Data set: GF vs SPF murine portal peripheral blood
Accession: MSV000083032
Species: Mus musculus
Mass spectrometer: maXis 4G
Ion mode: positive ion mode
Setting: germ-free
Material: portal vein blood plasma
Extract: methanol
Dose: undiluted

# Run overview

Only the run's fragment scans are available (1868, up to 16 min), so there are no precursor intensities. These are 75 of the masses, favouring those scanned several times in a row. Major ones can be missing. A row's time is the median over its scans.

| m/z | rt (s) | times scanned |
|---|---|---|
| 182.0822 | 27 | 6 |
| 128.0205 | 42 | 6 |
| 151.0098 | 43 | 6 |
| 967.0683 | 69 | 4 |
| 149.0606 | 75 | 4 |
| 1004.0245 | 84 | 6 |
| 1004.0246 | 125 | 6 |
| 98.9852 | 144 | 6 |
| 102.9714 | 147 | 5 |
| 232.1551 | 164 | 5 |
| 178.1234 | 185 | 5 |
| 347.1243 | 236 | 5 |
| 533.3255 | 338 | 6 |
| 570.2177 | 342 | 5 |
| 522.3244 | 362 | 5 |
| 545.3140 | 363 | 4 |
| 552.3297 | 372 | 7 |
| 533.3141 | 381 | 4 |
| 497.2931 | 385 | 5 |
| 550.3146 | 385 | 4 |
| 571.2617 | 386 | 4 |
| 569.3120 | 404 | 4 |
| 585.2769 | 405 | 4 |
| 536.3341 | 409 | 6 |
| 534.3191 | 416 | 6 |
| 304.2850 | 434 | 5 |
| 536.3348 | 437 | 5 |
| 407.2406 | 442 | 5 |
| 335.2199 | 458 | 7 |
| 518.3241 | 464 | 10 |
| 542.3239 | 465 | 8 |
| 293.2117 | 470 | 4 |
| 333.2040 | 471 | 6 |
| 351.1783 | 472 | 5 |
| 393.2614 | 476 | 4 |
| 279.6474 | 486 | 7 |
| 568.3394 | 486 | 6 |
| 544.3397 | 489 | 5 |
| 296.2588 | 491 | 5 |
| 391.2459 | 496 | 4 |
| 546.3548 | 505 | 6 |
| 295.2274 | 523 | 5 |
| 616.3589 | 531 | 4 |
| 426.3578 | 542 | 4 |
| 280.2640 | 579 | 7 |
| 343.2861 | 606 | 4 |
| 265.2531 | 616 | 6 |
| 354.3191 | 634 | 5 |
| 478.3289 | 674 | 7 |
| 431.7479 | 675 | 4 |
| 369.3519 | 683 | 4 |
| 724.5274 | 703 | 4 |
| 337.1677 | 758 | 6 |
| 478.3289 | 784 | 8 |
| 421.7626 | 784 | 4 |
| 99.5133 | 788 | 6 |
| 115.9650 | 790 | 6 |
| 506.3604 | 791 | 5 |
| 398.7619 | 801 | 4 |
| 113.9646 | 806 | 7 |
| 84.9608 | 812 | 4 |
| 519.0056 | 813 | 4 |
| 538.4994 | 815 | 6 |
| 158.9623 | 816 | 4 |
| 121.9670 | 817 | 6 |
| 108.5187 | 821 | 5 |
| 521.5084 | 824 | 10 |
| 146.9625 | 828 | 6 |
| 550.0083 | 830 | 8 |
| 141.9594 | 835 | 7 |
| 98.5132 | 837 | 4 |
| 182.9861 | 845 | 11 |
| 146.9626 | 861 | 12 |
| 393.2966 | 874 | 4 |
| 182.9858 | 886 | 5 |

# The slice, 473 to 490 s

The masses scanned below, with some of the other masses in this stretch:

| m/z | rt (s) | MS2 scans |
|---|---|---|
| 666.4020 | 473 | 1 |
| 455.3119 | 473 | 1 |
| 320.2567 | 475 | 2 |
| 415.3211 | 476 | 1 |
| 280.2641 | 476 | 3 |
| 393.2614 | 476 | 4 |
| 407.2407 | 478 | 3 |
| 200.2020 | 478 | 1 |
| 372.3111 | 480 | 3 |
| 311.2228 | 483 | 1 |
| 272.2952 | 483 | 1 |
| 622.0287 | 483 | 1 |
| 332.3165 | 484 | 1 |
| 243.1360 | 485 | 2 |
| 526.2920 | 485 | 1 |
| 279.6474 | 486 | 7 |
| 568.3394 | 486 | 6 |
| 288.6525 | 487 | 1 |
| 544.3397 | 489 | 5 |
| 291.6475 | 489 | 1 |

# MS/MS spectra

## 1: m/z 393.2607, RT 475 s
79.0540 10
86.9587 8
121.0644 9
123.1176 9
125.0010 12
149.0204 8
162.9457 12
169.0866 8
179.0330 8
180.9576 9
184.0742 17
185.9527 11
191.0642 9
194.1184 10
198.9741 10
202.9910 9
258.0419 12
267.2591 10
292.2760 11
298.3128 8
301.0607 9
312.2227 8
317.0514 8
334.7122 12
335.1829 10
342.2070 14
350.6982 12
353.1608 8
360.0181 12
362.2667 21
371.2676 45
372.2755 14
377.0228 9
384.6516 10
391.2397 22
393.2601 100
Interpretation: By mass alone: 169.0866 C9H13O3+, 123.1176 C9H15+.

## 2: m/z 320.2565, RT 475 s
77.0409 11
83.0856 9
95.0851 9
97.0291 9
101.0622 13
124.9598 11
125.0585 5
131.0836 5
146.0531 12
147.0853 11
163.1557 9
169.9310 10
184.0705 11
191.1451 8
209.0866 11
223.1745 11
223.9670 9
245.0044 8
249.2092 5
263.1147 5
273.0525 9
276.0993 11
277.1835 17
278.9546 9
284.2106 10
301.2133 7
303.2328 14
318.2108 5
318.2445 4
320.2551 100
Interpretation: By mass alone: 97.0291 C5H5O2+, 83.0856 C6H11+.

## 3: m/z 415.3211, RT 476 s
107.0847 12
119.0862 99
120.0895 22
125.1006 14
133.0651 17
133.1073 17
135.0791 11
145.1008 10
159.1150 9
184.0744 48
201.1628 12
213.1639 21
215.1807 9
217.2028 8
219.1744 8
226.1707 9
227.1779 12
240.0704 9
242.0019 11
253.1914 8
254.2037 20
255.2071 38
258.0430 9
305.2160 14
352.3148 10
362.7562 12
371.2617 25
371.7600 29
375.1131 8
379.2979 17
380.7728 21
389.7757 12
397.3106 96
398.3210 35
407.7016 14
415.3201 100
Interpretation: By mass alone: 133.0651 C9H9O+, 119.0862 C9H11+.

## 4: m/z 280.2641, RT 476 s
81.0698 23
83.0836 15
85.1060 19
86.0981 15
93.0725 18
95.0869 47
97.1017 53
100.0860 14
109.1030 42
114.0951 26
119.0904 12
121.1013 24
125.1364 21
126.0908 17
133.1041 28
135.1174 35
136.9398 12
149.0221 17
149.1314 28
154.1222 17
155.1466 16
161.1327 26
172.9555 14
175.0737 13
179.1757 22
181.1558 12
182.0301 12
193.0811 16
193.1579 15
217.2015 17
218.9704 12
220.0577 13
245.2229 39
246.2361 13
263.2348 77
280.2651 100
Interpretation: Tentative composition C18H34NO+.

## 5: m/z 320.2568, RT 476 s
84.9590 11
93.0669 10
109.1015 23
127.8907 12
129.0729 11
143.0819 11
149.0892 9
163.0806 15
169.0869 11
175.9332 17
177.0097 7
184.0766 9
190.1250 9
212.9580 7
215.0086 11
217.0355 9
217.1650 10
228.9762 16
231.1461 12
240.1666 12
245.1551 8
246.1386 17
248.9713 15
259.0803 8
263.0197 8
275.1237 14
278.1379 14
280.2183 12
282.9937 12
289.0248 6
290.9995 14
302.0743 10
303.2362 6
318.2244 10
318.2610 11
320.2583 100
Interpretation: By mass alone: 109.1015 C8H13+.

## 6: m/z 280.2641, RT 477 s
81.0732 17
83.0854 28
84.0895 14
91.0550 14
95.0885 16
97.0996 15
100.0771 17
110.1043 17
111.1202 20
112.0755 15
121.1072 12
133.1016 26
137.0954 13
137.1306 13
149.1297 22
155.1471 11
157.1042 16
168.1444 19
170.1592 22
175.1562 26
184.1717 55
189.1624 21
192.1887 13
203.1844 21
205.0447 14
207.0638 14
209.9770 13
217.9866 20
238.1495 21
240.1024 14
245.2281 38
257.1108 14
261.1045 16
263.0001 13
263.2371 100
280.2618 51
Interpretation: Losses from the precursor: H2O + NH3 to 245.2281. By mass alone: 83.0854 C6H11+.

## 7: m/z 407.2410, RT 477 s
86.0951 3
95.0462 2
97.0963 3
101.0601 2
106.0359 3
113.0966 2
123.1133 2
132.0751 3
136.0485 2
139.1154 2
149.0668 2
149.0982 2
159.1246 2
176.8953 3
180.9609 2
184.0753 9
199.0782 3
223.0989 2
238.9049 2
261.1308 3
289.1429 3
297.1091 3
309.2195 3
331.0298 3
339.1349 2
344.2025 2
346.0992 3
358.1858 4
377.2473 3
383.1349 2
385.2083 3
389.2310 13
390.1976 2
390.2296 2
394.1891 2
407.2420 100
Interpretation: By mass alone: 159.1246 C6H15N4O+, 113.0966 C7H13O+, 101.0601 C5H9O2+.

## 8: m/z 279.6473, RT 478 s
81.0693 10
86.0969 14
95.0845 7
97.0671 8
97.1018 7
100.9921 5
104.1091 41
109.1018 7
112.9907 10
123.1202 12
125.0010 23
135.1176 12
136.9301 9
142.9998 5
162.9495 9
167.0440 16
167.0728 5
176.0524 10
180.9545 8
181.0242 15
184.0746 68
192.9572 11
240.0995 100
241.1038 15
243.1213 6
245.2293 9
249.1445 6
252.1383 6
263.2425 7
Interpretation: Unknown.

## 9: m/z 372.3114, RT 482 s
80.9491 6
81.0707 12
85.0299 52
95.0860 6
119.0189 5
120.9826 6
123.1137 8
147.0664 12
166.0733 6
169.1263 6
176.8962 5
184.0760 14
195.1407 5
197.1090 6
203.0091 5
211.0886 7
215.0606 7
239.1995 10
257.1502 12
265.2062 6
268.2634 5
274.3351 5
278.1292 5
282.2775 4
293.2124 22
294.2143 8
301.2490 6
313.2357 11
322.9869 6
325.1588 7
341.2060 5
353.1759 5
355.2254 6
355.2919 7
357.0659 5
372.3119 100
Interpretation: The ion is C21H42NO4+. A better scan would help confirm this.

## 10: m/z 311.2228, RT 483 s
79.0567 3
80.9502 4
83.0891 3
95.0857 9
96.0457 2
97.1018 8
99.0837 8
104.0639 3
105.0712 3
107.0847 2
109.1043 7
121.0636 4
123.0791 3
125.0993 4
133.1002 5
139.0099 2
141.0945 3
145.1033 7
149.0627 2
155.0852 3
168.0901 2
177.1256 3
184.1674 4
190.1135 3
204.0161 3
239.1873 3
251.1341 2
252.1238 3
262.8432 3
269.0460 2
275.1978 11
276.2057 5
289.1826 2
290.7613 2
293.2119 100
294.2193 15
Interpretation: By mass alone: 97.1018 C7H13+, 95.0857 C7H11+.

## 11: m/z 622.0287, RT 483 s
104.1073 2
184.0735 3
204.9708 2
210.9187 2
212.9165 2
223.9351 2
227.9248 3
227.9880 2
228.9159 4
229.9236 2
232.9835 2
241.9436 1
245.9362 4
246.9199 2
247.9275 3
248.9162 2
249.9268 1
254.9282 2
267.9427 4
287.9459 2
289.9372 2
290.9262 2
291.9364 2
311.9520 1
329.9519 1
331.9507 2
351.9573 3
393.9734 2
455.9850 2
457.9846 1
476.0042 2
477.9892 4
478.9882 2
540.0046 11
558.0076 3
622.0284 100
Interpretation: By mass alone: 104.1073 C5H14NO+. Possible markers: 104.1073 (choline).

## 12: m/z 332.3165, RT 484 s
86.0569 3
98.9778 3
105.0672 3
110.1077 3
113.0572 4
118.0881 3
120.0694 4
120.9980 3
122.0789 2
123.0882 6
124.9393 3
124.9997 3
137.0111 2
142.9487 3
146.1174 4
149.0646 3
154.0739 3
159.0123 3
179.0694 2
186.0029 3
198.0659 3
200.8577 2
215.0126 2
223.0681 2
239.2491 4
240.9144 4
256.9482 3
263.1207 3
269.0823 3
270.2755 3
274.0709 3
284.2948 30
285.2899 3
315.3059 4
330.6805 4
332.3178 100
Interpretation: Tentative composition C19H42NO3+. A better scan would help confirm this.

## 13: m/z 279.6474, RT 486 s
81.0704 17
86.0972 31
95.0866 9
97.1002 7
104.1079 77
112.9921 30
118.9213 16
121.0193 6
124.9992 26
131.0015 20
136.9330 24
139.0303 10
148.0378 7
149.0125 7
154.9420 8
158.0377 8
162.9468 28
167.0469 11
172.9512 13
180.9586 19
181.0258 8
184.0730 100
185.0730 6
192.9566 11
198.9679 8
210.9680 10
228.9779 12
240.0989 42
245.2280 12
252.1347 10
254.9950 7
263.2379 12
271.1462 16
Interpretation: No annotation.

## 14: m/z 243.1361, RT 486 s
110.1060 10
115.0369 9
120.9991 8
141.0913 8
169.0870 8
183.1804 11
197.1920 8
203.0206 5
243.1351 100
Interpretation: Tentative composition C14H20NaO2+. Another ion of the same compound would help confirm this.

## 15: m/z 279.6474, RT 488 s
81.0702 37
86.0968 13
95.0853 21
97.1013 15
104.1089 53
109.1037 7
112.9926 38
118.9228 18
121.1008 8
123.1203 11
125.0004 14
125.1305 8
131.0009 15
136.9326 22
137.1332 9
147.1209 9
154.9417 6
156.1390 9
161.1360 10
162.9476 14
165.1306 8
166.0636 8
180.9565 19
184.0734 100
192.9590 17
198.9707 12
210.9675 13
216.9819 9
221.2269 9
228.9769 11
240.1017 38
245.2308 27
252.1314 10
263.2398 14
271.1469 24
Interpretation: Not annotated.

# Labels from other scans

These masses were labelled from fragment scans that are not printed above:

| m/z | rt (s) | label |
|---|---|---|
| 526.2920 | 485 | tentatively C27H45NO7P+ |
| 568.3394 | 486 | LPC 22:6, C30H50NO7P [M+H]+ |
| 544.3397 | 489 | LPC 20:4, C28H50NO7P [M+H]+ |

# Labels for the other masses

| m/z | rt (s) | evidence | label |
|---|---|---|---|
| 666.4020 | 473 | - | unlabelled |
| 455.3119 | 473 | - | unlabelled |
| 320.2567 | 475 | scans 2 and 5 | unlabelled |
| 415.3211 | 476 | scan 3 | unlabelled |
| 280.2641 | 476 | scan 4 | tentatively C18H34NO+ |
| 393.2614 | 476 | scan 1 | unlabelled |
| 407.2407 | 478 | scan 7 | unlabelled |
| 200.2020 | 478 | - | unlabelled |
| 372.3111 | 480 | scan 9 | probably C21H42NO4+ |
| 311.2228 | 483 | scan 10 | unlabelled |
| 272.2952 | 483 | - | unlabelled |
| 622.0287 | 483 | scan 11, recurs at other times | unlabelled (perhaps background, or a peak's tail) |
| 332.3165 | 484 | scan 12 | tentatively C19H42NO3+ |
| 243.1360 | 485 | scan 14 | tentatively C14H20NaO2+ |
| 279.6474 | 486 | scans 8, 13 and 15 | unlabelled |
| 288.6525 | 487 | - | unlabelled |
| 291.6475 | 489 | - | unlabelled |